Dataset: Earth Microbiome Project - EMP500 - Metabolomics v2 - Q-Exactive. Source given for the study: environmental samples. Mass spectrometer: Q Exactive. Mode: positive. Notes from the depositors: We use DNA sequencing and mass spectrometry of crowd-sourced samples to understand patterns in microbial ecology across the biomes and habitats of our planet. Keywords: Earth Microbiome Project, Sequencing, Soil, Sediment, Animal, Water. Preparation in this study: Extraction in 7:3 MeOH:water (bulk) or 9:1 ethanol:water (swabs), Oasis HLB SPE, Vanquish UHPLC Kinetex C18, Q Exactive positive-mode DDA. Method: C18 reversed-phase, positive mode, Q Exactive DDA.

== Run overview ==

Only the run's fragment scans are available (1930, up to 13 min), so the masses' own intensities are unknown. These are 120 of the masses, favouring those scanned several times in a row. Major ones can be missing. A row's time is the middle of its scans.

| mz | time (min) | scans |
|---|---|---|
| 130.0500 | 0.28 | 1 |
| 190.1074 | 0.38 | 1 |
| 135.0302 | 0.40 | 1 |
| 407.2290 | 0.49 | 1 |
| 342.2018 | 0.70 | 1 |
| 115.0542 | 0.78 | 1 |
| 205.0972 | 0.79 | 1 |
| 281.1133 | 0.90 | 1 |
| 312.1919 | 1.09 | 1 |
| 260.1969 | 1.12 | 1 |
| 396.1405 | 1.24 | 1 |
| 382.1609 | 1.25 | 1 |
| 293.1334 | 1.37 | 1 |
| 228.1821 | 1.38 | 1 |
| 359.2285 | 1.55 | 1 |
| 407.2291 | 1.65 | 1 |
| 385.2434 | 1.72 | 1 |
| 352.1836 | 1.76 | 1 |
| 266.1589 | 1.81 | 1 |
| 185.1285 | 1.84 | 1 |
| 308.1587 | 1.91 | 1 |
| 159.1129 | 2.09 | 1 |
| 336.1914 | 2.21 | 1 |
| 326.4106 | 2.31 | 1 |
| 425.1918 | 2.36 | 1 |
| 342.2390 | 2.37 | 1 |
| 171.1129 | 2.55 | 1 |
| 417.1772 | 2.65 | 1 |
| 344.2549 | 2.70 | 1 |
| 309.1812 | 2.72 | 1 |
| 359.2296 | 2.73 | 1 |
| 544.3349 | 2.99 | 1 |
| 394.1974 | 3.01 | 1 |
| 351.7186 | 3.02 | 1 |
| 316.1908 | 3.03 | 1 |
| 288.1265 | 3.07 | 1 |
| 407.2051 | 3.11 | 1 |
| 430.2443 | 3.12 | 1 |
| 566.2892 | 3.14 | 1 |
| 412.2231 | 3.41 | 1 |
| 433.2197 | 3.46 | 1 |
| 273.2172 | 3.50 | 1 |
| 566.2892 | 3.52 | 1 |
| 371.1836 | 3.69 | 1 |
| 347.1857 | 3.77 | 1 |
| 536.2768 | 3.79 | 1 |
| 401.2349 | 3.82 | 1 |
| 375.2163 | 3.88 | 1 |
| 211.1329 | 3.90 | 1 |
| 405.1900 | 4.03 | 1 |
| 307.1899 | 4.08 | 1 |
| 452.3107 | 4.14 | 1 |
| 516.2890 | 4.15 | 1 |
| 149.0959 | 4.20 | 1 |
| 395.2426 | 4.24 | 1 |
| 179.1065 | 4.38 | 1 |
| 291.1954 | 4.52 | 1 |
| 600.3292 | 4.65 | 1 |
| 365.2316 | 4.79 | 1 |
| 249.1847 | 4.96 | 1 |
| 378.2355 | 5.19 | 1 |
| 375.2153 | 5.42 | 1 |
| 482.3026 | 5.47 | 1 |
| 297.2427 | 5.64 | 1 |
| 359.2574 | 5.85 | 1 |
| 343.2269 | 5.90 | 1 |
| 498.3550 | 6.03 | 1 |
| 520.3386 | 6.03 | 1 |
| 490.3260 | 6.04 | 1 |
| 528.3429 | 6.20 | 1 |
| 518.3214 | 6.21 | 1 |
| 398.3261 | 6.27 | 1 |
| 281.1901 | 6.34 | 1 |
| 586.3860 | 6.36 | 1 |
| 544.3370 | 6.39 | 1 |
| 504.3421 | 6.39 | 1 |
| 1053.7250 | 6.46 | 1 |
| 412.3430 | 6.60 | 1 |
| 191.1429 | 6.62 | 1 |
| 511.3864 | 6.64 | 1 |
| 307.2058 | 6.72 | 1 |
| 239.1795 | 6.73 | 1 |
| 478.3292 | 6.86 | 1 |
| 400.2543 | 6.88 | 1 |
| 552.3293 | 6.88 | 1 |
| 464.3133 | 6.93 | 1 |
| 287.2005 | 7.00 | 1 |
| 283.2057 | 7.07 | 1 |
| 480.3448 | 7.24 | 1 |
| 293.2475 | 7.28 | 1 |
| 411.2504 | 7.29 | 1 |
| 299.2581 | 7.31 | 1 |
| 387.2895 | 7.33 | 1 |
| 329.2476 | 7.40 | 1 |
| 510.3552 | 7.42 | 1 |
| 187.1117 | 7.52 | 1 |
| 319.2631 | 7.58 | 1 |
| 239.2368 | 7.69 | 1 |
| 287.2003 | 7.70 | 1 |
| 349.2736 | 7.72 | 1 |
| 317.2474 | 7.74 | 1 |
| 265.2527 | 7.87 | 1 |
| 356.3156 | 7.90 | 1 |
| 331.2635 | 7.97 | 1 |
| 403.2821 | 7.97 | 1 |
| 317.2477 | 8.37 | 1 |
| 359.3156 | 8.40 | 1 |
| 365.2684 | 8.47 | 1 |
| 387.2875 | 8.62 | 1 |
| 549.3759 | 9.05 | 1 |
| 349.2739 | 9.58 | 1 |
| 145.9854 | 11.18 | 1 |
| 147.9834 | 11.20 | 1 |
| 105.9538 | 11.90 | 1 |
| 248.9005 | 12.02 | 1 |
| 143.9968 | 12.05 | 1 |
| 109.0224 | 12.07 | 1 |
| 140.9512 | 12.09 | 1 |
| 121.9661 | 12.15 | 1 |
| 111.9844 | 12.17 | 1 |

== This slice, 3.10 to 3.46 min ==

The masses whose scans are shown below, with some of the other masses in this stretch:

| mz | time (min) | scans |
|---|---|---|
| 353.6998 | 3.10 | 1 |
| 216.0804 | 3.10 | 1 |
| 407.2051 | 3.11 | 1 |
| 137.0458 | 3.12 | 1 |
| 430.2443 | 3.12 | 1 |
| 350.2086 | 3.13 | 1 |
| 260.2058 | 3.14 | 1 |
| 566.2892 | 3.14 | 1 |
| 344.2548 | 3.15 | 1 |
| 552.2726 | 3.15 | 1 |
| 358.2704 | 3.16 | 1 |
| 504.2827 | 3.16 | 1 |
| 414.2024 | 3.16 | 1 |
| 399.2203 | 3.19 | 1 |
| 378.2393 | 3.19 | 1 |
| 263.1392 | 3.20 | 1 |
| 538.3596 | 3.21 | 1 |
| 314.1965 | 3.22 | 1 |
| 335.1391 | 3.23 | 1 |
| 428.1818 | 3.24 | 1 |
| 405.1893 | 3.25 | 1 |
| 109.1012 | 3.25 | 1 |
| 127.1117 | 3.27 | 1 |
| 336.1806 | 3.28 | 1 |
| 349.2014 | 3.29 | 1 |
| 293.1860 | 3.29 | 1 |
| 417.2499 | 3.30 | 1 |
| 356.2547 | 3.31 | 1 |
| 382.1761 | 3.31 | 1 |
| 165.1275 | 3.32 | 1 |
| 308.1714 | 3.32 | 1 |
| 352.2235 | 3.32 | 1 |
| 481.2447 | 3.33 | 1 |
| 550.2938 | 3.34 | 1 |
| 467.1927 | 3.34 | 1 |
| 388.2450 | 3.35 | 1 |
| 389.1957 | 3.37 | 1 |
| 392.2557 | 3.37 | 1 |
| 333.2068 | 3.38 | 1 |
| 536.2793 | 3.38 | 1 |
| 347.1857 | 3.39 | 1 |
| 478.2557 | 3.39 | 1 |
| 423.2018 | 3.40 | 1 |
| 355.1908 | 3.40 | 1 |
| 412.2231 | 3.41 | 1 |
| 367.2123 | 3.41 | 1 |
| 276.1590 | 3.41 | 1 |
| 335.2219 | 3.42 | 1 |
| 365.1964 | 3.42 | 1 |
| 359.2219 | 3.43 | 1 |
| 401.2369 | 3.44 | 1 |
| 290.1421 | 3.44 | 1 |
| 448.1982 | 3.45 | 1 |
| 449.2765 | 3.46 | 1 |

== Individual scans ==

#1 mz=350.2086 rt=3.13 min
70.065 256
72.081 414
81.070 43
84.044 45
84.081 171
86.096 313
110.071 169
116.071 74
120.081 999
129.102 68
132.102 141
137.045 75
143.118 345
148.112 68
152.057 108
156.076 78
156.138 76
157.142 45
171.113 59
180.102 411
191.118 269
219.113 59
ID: C18H28N3O4+; most likely C18H27N3O4 as [M+H]+. No structure assigned. Class: Polypeptides.
Fragment ions:
- 70.065 C4H8N+
- 72.081 C4H10N+
- 81.070 C6H9+
- 84.044 C4H6NO+
- 84.081 C5H10N+
- 86.096 C5H12N+
- 110.071 C5H8N3+
- 116.071 C5H10NO2+
- 120.081 C8H10N+
- 129.102 C6H13N2O+
- 132.102 C6H14NO2+
- 143.118 C7H15N2O+
- 148.112 C10H14N+
- 156.076 C6H10N3O2+
- 156.138 C9H18NO+
- 171.113 C8H15N2O2+
- 180.102 C10H14NO2+
- 191.118 C11H15N2O+
- 219.113 C12H15N2O2+

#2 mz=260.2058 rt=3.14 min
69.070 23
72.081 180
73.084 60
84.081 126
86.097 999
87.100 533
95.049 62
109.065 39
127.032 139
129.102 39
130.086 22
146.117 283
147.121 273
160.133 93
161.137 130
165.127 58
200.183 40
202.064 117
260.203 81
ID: By mass alone: 86.097 C5H12N+, 84.081 C5H10N+, 72.081 C4H10N+. Often a marker: 86.097 (leucine or isoleucine immonium); isomers are possible.

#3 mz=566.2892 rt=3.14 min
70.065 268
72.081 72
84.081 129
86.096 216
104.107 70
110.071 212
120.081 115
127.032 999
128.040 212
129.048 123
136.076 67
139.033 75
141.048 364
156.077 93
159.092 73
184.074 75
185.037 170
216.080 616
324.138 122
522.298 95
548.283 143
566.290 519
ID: Ranked ion formulas (unconfirmed): C28H44N3O7S+, score 0.57. If right, neutral C28H43N3O7S, [M+H]+. Assuming C28H44N3O7S+: fragment formulas: 522.298 C27H44N3O5S+, 324.138 C15H22N3O3S+, 185.037 C7H9N2O2S+, 159.092 C10H11N2+, 156.077 C6H10N3O2+, 141.048 C6H9N2S+, 139.033 C6H7N2S+, 136.076 C8H10NO+, 129.048 C5H9N2S+, 127.032 C5H7N2S+, 120.081 C8H10N+, 110.071 C5H8N3+, 104.107 C5H14NO+, 86.096 C5H12N+, 84.081 C5H10N+, 72.081 C4H10N+, 70.065 C4H8N+.

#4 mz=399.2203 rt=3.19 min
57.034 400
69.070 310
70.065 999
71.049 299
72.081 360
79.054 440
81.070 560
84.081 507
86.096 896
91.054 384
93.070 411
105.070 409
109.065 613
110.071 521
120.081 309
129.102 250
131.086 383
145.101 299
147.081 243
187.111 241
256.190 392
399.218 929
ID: By mass alone: 145.101 C11H13+, 131.086 C10H11+, 129.102 C6H13N2O+, 120.081 C8H10N+, 110.071 C5H8N3+, 109.065 C7H9O+, 105.070 C8H9+, 93.070 C7H9+, 91.054 C7H7+, 86.096 C5H12N+, 84.081 C5H10N+, 81.070 C6H9+, 79.054 C6H7+, 72.081 C4H10N+, 71.049 C4H7O+, 70.065 C4H8N+, 69.070 C5H9+, 57.034 C3H5O+. Often a marker: 120.081 (phenylalanine immonium), 110.071 (histidine immonium), 91.054 (benzyl or tropylium); isomers are possible.

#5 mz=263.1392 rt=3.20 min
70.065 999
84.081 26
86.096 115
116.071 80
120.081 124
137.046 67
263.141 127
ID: [M+H]+ of C14H18N2O3; probably Prolylyphenylalanine, O=C(O)C(Cc1ccccc1)NC(=O)C1CCCN1 or a near isomer. Class: Carboxylic acids and derivatives.
Possible structures for C14H18N2O3 [M+H]+ (probability):
- 37% Prolylyphenylalanine, O=C(O)C(Cc1ccccc1)NC(=O)C1CCCN1
- 63% other
Fragment ions:
- 70.065 C4H8N+
- 86.096 C5H12N+
- 116.071 C5H10NO2+
- 120.081 C8H10N+
- 263.141 C14H19N2O3+ precursor

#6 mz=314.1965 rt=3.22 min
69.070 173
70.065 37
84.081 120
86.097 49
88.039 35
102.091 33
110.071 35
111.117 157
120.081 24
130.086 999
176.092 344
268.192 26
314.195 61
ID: C16H28NO5+; most likely C16H27NO5 as [M+H]+. No structure assigned. Class: Carboxylic acids and derivatives.
Fragment ions:
- 69.070 C5H9+
- 84.081 C5H10N+
- 86.097 C5H12N+
- 111.117 C8H15+
- 130.086 C6H12NO2+
- 176.092 C7H14NO4+
- 314.195 C16H28NO5+ precursor

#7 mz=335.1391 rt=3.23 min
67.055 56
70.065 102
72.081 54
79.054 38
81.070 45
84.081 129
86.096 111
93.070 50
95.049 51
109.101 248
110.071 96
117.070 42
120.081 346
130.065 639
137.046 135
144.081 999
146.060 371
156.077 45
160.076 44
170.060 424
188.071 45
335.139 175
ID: The ion is C20H19N2O3+.
Possible structures for C20H20N2O4 [M+H-H2O]+ (probability):
- 9% O=C(O)C(Cc1ccccc1)NC(Cc1c[nH]c2ccccc12)C(=O)O
- 6% O=C(NC(Cc1ccccc1)C(=O)O)C(O)Cc1c[nH]c2ccccc12 (in silico)
- 85% other
Fragment ions:
- 67.055 C5H7+
- 70.065 C4H8N+
- 72.081 C4H10N+
- 81.070 C6H9+
- 84.081 C5H10N+
- 93.070 C7H9+
- 95.049 C6H7O+
- 109.101 C8H13+
- 117.070 C9H9+
- 120.081 C8H10N+
- 130.065 C9H8N+
- 144.081 C10H10N+
- 146.060 C9H8NO+
- 160.076 C10H10NO+
- 170.060 C11H8NO+
- 188.071 C11H10NO2+
- 335.139 C20H19N2O3+ precursor

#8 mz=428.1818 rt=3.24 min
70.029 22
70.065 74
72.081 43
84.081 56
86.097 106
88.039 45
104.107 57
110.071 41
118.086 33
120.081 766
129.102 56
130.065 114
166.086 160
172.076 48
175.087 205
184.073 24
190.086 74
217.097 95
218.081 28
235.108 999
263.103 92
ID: [M+H]+ of C22H25N3O6; probably Asp-Phe-Phe, NC(CC(=O)O)C(=O)NC(Cc1ccccc1)C(=O)NC(Cc1ccccc1)C(=O)O or a near isomer. Class: Polypeptides.
Fragment ions:
- 70.065 C4H8N+
- 72.081 C4H10N+
- 84.081 C5H10N+
- 86.097 C5H12N+
- 88.039 C3H6NO2+
- 104.107 C5H14NO+
- 110.071 C5H8N3+
- 120.081 C8H10N+
- 129.102 C6H13N2O+
- 130.065 C9H8N+
- 166.086 C9H12NO2+
- 172.076 C11H10NO+
- 175.087 C10H11N2O+
- 190.086 C11H12NO2+
- 217.097 C12H13N2O2+
- 235.108 C12H15N2O3+
- 263.103 C13H15N2O4+

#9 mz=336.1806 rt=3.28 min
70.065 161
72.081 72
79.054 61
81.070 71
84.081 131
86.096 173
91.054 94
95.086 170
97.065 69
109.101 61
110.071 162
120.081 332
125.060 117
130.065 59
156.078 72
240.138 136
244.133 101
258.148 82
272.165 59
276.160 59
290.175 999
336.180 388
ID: C18H26NO5+; most likely C18H25NO5 as [M+H]+. No structure assigned.
Fragment ions:
- 70.065 C4H8N+
- 72.081 C4H10N+
- 79.054 C6H7+
- 81.070 C6H9+
- 84.081 C5H10N+
- 86.096 C5H12N+
- 91.054 C7H7+
- 95.086 C7H11+
- 97.065 C6H9O+
- 109.101 C8H13+
- 120.081 C8H10N+
- 125.060 C7H9O2+
- 130.065 C9H8N+
- 240.138 C16H18NO+
- 244.133 C15H18NO2+ (C3H8O3 lost)
- 258.148 C16H20NO2+ (C2H6O3 lost)
- 272.165 C17H22NO2+ (CH2O2 + H2O lost)
- 276.160 C16H22NO3+ (C2H4O2 lost)
- 290.175 C17H24NO3+ (CH2O2 lost)
- 336.180 C18H26NO5+ precursor

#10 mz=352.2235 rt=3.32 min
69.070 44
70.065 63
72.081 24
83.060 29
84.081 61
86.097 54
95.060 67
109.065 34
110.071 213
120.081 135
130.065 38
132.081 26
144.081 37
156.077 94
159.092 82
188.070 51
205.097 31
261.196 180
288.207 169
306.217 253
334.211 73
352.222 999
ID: C18H30N3O4+; most likely C18H29N3O4 as [M+H]+. No structure assigned.
Possible structures for C18H29N3O4 [M+H]+ (probability):
- 7% CCCCCC(=O)CCCCCC(=O)NC(Cc1cnc[nH]1)C(=O)O (in silico)
- 93% other
Fragment ions:
- 69.070 C5H9+
- 70.065 C4H8N+
- 72.081 C4H10N+
- 83.060 C4H7N2+
- 84.081 C5H10N+
- 86.097 C5H12N+
- 95.060 C5H7N2+
- 109.065 C7H9O+
- 110.071 C5H8N3+
- 120.081 C8H10N+
- 130.065 C9H8N+
- 132.081 C9H10N+
- 144.081 C10H10N+
- 156.077 C6H10N3O2+
- 159.092 C10H11N2+
- 188.070 C11H10NO2+
- 205.097 C11H13N2O2+
- 261.196 C16H25N2O+ (C2H5NO3 lost)
- 288.207 C17H26N3O+ (CH2O2 + H2O lost)
- 306.217 C17H28N3O2+ (CH2O2 lost)
- 352.222 C18H30N3O4+ precursor

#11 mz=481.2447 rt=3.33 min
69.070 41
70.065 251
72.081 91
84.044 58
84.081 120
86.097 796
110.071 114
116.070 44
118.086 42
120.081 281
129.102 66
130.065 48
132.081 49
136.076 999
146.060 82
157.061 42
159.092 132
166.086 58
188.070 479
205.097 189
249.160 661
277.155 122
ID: C26H33N4O5+; most likely C26H32N4O5 as [M+H]+. No structure assigned. Class: Polypeptides.
Possible structures for C26H32N4O5 [M+H]+ (probability):
- 49% CCC(C)C(NC(=O)C(N)Cc1ccc(O)cc1)C(=O)NC(Cc1c[nH]c2ccccc12)C(=O)O
- 6% CC(C)CC(NC(=O)C(N)Cc1ccc(O)cc1)C(=O)NC(Cc1c[nH]c2ccccc12)C(=O)O
- 45% other
Fragment ions:
- 69.070 C5H9+
- 70.065 C4H8N+
- 72.081 C4H10N+
- 84.044 C4H6NO+
- 84.081 C5H10N+
- 86.097 C5H12N+
- 110.071 C5H8N3+
- 116.070 C5H10NO2+
- 118.086 C5H12NO2+
- 120.081 C8H10N+
- 129.102 C6H13N2O+
- 130.065 C9H8N+
- 132.081 C9H10N+
- 136.076 C8H10NO+
- 146.060 C9H8NO+
- 157.061 C6H9N2O3+
- 159.092 C10H11N2+
- 166.086 C9H12NO2+
- 188.070 C11H10NO2+
- 205.097 C11H13N2O2+
- 249.160 C14H21N2O2+
- 277.155 C15H21N2O3+

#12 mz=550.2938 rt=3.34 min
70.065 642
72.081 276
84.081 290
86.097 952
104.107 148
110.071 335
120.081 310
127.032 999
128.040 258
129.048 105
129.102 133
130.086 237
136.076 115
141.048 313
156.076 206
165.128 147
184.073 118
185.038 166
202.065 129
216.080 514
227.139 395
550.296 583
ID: Ranked ion formulas (unconfirmed): C28H44N3O6S+, score 0.09. By mass alone: 165.128 C11H17O+, 156.076 C6H10N3O2+, 136.076 C8H10NO+, 130.086 C6H12NO2+, 129.102 C6H13N2O+, 120.081 C8H10N+, 110.071 C5H8N3+, 104.107 C5H14NO+, 86.097 C5H12N+, 84.081 C5H10N+, 72.081 C4H10N+, 70.065 C4H8N+. Often a marker: 120.081 (phenylalanine immonium), 110.071 (histidine immonium), 84.081 (lysine or pipecolate immonium); isomers are possible.

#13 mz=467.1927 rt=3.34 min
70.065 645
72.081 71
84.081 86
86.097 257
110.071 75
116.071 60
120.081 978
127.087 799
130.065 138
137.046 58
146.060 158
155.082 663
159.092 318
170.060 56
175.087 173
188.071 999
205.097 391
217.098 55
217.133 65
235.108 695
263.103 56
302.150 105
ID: C24H27N4O6+; most likely C24H26N4O6 as [M+H]+. No structure assigned.
Possible structures for C24H26N4O6 [M+H]+ (probability):
- 22% NC(Cc1ccccc1)C(=O)NC(CC(=O)O)C(=O)NC(Cc1c[nH]c2ccccc12)C(=O)O
- 14% NC(CC(=O)O)C(=O)NC(Cc1ccccc1)C(=O)NC(Cc1c[nH]c2ccccc12)C(=O)O
- 64% other
Fragment ions:
- 70.065 C4H8N+
- 72.081 C4H10N+
- 84.081 C5H10N+
- 86.097 C5H12N+
- 110.071 C5H8N3+
- 116.071 C5H10NO2+
- 120.081 C8H10N+
- 127.087 C6H11N2O+
- 130.065 C9H8N+
- 137.046 C5H5N4O+
- 146.060 C9H8NO+
- 155.082 C7H11N2O2+
- 159.092 C10H11N2+
- 170.060 C11H8NO+
- 175.087 C10H11N2O+
- 188.071 C11H10NO2+
- 205.097 C11H13N2O2+
- 217.098 C12H13N2O2+
- 217.133 C13H17N2O+
- 235.108 C12H15N2O3+
- 263.103 C13H15N2O4+
- 302.150 C16H20N3O3+

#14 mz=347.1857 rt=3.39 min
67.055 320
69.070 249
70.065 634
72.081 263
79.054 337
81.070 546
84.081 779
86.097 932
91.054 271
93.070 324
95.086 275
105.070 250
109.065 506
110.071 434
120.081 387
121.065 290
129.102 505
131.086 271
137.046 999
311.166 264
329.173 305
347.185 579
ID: By mass alone: 137.046 C5H5N4O+, 131.086 C10H11+, 129.102 C6H13N2O+, 121.065 C8H9O+, 120.081 C8H10N+, 110.071 C5H8N3+, 109.065 C7H9O+, 105.070 C8H9+, 95.086 C7H11+, 93.070 C7H9+, 91.054 C7H7+, 86.097 C5H12N+, 84.081 C5H10N+, 81.070 C6H9+, 79.054 C6H7+, 72.081 C4H10N+, 70.065 C4H8N+, 69.070 C5H9+, 67.055 C5H7+. Often a marker: 120.081 (phenylalanine immonium), 110.071 (histidine immonium), 91.054 (benzyl or tropylium); isomers are possible.

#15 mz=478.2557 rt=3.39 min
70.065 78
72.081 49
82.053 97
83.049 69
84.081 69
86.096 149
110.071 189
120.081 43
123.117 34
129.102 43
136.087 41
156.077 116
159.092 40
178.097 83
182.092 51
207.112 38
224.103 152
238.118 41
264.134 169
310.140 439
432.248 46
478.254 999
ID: Ranked ion formulas (unconfirmed): C24H36N3O7+, score 0.35. By mass alone: 159.092 C10H11N2+, 156.077 C6H10N3O2+, 136.087 C7H10N3+, 129.102 C6H13N2O+, 123.117 C9H15+, 120.081 C8H10N+, 110.071 C5H8N3+, 86.096 C5H12N+, 84.081 C5H10N+, 83.049 C5H7O+, 72.081 C4H10N+, 70.065 C4H8N+. Often a marker: 110.071 (histidine immonium), 84.081 (lysine or pipecolate immonium), 70.065 (proline immonium); isomers are possible.

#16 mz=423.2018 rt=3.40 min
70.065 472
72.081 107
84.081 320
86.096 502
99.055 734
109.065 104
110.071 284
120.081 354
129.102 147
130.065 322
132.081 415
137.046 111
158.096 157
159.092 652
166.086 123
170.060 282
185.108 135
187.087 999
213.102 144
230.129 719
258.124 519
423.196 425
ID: Tentatively CC(N)C(=O)NC(Cc1c[nH]c2ccccc12)C(=O)NC(Cc1ccccc1)C(=O)O or a related isomer (C23H26N4O4, [M+H]+). Class: Polypeptides.
Fragment ions:
- 70.065 C4H8N+
- 72.081 C4H10N+
- 84.081 C5H10N+
- 86.096 C5H12N+
- 99.055 C4H7N2O+
- 109.065 C7H9O+
- 110.071 C5H8N3+
- 120.081 C8H10N+
- 129.102 C6H13N2O+
- 130.065 C9H8N+
- 132.081 C9H10N+
- 137.046 C5H5N4O+
- 158.096 C11H12N+
- 159.092 C10H11N2+
- 166.086 C9H12NO2+
- 170.060 C11H8NO+
- 185.108 C12H13N2+
- 187.087 C11H11N2O+
- 213.102 C13H13N2O+
- 230.129 C13H16N3O+
- 258.124 C14H16N3O2+

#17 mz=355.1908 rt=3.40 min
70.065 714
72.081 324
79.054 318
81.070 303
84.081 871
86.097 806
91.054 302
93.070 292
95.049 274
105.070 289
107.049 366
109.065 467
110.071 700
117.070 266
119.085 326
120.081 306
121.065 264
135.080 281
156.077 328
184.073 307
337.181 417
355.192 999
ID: Ranked ion formulas (unconfirmed): C15H27N6O2S+, score 0.23. Mass differences fit H2O to 337.181. By mass alone: 156.077 C6H10N3O2+, 135.080 C9H11O+, 121.065 C8H9O+, 120.081 C8H10N+, 119.085 C9H11+, 117.070 C9H9+, 110.071 C5H8N3+, 109.065 C7H9O+, 107.049 C7H7O+, 105.070 C8H9+, 95.049 C6H7O+, 93.070 C7H9+, 91.054 C7H7+, 86.097 C5H12N+, 84.081 C5H10N+, 81.070 C6H9+, 79.054 C6H7+, 72.081 C4H10N+, 70.065 C4H8N+. Often a marker: 120.081 (phenylalanine immonium), 110.071 (histidine immonium), 91.054 (benzyl or tropylium); isomers are possible.

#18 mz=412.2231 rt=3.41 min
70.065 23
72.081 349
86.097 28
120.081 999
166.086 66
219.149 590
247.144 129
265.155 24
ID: C23H30N3O4+; most likely C23H29N3O4 as [M+H]+. No structure assigned.
Fragment ions:
- 72.081 C4H10N+
- 120.081 C8H10N+
- 166.086 C9H12NO2+
- 219.149 C13H19N2O+
- 247.144 C14H19N2O2+

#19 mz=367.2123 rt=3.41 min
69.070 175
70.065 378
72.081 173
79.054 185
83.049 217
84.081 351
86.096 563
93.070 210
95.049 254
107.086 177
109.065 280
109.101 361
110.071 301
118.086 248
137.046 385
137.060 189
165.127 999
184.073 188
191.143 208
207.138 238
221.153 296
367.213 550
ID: Ranked ion formulas (unconfirmed): C21H27N4O2+, score 0.17. Mass differences fit C6H10O4 to 221.153. By mass alone: 165.127 C11H17O+, 137.060 C8H9O2+, 137.046 C5H5N4O+, 118.086 C5H12NO2+, 110.071 C5H8N3+, 109.101 C8H13+, 109.065 C7H9O+, 107.086 C8H11+, 95.049 C6H7O+, 93.070 C7H9+, 86.096 C5H12N+, 84.081 C5H10N+, 83.049 C5H7O+, 79.054 C6H7+, 72.081 C4H10N+, 70.065 C4H8N+, 69.070 C5H9+. Often a marker: 110.071 (histidine immonium), 84.081 (lysine or pipecolate immonium), 70.065 (proline immonium); isomers are possible.

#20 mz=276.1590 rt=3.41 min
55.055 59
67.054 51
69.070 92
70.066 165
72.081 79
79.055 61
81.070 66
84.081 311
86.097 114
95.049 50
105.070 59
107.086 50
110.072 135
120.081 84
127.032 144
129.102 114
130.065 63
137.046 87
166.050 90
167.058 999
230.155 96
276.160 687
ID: Best ion formula, uncertain: C16H22NO3+.
Fragment ions:
- 55.055 C4H7+
- 67.054 C5H7+
- 69.070 C5H9+
- 70.066 C4H8N+
- 72.081 C4H10N+
- 79.055 C6H7+
- 81.070 C6H9+
- 84.081 C5H10N+
- 86.097 C5H12N+
- 95.049 C6H7O+
- 105.070 C8H9+
- 107.086 C8H11+
- 120.081 C8H10N+
- 130.065 C9H8N+
- 166.050 C8H8NO3+
- 167.058 C8H9NO3+•
- 276.160 C16H22NO3+ precursor

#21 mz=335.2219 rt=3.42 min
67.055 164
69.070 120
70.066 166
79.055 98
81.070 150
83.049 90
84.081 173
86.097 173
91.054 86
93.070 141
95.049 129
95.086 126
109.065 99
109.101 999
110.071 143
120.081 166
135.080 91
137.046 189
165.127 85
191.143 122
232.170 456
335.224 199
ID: By mass alone: 135.080 C9H11O+, 120.081 C8H10N+, 110.071 C5H8N3+, 109.101 C8H13+, 109.065 C7H9O+, 95.086 C7H11+, 95.049 C6H7O+, 93.070 C7H9+, 91.054 C7H7+, 86.097 C5H12N+, 84.081 C5H10N+, 83.049 C5H7O+, 81.070 C6H9+, 79.055 C6H7+, 70.066 C4H8N+, 69.070 C5H9+, 67.055 C5H7+. Often a marker: 120.081 (phenylalanine immonium), 86.097 (leucine or isoleucine immonium), 84.081 (lysine or pipecolate immonium); isomers are possible.

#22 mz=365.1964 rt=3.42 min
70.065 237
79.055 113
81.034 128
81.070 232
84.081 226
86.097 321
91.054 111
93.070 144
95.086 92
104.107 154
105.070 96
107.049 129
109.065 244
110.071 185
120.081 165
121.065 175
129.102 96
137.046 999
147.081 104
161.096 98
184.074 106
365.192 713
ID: Ranked ion formulas (unconfirmed): C21H25N4O2+, score 0.43. By mass alone: 161.096 C11H13O+, 137.046 C5H5N4O+, 129.102 C6H13N2O+, 121.065 C8H9O+, 120.081 C8H10N+, 110.071 C5H8N3+, 109.065 C7H9O+, 107.049 C7H7O+, 105.070 C8H9+, 104.107 C5H14NO+, 95.086 C7H11+, 93.070 C7H9+, 91.054 C7H7+, 86.097 C5H12N+, 84.081 C5H10N+, 81.070 C6H9+, 81.034 C5H5O+, 79.055 C6H7+, 70.065 C4H8N+. Often a marker: 120.081 (phenylalanine immonium), 110.071 (histidine immonium), 104.107 (choline); isomers are possible.

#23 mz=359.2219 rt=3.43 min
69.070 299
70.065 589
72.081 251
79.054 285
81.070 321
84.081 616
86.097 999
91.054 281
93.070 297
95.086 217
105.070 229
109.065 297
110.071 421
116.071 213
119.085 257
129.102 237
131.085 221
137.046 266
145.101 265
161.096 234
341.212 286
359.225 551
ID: Mass differences fit H2O to 341.212. By mass alone: 145.101 C11H13+, 137.046 C5H5N4O+, 131.085 C10H11+, 129.102 C6H13N2O+, 119.085 C9H11+, 116.071 C5H10NO2+, 110.071 C5H8N3+, 109.065 C7H9O+, 105.070 C8H9+, 95.086 C7H11+, 93.070 C7H9+, 91.054 C7H7+, 86.097 C5H12N+, 84.081 C5H10N+, 81.070 C6H9+, 79.054 C6H7+, 72.081 C4H10N+, 70.065 C4H8N+, 69.070 C5H9+. Often a marker: 110.071 (histidine immonium), 91.054 (benzyl or tropylium), 84.081 (lysine or pipecolate immonium); isomers are possible.

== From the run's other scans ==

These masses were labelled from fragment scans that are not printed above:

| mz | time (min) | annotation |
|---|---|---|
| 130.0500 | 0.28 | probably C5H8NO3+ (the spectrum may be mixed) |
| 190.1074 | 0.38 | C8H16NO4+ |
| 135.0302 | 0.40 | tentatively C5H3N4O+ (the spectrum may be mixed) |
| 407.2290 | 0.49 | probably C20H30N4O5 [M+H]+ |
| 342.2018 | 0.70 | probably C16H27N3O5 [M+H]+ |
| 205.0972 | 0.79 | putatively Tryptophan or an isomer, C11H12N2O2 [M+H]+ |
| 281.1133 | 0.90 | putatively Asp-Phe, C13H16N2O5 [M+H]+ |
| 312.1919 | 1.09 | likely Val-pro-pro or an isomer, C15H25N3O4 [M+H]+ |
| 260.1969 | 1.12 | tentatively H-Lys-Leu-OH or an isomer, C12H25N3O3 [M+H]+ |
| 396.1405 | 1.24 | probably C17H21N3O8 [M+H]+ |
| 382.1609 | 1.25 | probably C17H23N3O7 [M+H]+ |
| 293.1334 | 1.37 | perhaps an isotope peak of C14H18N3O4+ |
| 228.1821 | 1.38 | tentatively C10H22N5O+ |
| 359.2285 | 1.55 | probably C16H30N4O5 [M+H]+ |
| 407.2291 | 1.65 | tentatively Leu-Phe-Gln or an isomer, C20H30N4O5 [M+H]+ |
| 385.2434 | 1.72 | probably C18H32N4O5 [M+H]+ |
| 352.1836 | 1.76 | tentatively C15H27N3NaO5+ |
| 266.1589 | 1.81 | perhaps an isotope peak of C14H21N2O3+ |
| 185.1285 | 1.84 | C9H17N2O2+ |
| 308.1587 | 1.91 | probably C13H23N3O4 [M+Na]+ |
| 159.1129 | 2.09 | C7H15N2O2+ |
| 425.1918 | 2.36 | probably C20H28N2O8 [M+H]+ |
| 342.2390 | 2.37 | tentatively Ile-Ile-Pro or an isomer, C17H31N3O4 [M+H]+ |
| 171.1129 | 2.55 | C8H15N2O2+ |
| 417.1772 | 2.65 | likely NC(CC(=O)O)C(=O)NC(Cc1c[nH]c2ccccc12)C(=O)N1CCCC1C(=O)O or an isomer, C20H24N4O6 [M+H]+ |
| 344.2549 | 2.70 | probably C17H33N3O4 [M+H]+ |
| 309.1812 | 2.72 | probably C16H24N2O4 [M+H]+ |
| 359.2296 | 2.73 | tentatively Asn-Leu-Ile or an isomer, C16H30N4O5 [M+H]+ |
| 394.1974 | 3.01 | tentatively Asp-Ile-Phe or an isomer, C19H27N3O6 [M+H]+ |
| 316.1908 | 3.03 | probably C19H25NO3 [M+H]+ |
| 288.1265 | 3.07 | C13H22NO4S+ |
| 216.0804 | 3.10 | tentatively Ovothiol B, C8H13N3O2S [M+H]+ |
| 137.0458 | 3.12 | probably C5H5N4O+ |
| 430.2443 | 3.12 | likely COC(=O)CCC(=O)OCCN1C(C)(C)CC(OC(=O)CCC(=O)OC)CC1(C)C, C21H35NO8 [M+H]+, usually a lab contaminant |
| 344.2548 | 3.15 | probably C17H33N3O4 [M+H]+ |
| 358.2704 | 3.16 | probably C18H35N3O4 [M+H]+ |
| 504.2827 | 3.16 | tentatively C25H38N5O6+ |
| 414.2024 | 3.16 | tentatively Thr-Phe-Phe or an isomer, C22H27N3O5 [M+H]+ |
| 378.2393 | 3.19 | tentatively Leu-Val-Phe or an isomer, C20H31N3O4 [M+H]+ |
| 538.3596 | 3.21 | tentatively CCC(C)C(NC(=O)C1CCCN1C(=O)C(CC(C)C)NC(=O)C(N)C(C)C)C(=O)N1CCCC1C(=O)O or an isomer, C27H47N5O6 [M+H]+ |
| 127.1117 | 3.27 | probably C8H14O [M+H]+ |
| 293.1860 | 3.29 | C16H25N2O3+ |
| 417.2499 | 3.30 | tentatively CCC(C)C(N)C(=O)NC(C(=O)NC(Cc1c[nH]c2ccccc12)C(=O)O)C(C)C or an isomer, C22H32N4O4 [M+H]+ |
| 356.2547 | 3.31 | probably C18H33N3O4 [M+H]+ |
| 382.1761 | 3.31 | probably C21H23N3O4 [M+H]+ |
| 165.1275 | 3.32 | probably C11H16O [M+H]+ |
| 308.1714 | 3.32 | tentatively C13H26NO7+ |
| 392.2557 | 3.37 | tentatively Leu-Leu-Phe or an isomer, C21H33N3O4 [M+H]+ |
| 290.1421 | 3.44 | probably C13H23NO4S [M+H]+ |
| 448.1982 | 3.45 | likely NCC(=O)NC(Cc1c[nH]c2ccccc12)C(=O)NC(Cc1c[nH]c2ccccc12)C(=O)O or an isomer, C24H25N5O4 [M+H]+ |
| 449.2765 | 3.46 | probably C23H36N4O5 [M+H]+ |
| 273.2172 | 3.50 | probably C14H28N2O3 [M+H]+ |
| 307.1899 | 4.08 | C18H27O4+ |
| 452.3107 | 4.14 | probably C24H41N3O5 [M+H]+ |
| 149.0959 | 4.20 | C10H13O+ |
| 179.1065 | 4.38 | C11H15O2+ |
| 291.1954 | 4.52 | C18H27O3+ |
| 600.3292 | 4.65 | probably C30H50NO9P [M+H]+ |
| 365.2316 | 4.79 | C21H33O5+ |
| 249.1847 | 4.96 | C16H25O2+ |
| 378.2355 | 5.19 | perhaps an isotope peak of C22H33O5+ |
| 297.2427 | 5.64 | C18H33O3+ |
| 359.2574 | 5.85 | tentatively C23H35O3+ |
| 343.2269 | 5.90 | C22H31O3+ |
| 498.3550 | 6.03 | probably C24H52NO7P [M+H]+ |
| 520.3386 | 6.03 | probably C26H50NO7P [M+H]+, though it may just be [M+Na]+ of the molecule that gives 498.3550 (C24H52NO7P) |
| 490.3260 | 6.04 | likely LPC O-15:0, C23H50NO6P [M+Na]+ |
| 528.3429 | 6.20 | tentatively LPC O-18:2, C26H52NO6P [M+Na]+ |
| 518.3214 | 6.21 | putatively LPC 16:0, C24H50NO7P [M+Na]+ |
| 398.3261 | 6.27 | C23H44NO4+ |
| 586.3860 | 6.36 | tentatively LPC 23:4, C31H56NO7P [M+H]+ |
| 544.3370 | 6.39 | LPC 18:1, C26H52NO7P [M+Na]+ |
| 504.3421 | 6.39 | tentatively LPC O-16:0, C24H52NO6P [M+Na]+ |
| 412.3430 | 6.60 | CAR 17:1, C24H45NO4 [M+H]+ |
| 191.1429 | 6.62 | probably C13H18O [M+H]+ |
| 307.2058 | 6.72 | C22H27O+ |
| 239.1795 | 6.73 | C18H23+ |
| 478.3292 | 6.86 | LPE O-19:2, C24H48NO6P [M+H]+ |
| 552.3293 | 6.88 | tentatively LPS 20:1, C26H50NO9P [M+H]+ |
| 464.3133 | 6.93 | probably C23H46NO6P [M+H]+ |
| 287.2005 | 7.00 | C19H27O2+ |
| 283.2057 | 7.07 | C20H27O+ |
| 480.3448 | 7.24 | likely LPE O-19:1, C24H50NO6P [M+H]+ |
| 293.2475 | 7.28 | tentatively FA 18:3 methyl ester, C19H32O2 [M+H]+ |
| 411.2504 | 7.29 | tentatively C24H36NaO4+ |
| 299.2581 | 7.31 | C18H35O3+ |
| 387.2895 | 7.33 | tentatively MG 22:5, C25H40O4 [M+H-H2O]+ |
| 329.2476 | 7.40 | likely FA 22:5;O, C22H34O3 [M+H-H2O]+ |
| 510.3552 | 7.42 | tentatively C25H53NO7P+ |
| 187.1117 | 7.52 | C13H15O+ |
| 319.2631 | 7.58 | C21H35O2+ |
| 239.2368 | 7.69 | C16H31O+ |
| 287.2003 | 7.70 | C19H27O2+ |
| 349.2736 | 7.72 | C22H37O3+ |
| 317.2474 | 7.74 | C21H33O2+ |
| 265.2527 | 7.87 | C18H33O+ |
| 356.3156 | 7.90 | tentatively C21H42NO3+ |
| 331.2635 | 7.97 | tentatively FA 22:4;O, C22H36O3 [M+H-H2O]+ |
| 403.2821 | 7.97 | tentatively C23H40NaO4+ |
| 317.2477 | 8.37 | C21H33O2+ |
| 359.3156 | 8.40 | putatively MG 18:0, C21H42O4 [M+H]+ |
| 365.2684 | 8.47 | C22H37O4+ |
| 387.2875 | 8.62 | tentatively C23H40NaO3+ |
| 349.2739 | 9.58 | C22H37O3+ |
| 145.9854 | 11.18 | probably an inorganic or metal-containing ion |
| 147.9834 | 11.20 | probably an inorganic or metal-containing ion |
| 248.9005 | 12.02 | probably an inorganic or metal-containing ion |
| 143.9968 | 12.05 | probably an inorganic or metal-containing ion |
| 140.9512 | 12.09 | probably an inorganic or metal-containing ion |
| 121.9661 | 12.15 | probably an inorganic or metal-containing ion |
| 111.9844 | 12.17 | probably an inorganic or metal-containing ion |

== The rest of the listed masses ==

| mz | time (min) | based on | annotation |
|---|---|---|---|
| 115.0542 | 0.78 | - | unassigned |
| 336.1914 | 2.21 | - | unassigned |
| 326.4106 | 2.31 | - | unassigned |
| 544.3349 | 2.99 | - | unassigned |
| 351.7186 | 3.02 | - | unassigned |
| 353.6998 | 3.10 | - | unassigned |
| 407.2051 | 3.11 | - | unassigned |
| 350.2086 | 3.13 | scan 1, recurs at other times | probably C18H27N3O4 [M+H]+ (perhaps background, or a peak's tail) |
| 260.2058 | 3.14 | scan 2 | unassigned |
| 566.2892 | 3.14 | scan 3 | unassigned |
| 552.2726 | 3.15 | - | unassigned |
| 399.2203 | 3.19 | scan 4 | unassigned |
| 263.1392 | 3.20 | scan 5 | likely Prolylyphenylalanine or an isomer, C14H18N2O3 [M+H]+ |
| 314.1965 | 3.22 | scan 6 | probably C16H27NO5 [M+H]+ |
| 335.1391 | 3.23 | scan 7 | C20H19N2O3+ |
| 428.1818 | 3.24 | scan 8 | likely Asp-Phe-Phe or an isomer, C22H25N3O6 [M+H]+ |
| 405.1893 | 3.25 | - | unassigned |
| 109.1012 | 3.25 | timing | probably [M+H-H2O]+ of the molecule that gives 127.1117 (C8H14O) |
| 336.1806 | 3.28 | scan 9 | probably C18H25NO5 [M+H]+ |
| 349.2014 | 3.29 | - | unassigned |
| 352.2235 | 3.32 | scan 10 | probably C18H29N3O4 [M+H]+ |
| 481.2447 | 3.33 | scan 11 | probably C26H32N4O5 [M+H]+ |
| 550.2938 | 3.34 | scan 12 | unassigned |
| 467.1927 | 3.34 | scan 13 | probably C24H26N4O6 [M+H]+ |
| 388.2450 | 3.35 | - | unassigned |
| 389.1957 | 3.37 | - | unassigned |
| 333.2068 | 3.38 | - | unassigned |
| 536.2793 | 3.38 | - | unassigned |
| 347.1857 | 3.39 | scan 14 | unassigned |
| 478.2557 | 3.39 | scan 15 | unassigned |
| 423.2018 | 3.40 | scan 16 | tentatively CC(N)C(=O)NC(Cc1c[nH]c2ccccc12)C(=O)NC(Cc1ccccc1)C(=O)O or an isomer, C23H26N4O4 [M+H]+ |
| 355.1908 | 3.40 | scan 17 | unassigned |
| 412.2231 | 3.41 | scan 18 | probably C23H29N3O4 [M+H]+ |
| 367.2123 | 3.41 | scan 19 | unassigned |
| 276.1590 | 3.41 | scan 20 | tentatively C16H22NO3+ |
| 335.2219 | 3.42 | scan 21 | unassigned |
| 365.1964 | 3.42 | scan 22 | unassigned |
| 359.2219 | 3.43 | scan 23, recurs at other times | unassigned (perhaps background, or a peak's tail) |
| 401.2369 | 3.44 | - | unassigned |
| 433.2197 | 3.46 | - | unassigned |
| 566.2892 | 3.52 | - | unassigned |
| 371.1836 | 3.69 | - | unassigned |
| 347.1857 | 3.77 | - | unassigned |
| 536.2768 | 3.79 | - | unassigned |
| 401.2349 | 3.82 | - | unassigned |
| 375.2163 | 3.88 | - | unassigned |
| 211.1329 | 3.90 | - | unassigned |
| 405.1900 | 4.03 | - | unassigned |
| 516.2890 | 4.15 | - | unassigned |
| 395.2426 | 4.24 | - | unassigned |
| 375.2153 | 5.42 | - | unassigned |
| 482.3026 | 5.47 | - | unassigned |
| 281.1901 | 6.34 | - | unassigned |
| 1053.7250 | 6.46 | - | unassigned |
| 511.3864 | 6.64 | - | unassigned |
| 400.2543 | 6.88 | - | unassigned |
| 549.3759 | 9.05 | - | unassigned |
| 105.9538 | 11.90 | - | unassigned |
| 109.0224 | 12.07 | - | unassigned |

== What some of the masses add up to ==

- At 3.27 min, 2 masses probably come from one molecule, C8H14O: 127.1117 [M+H]+ and 109.1012 [M+H-H2O]+.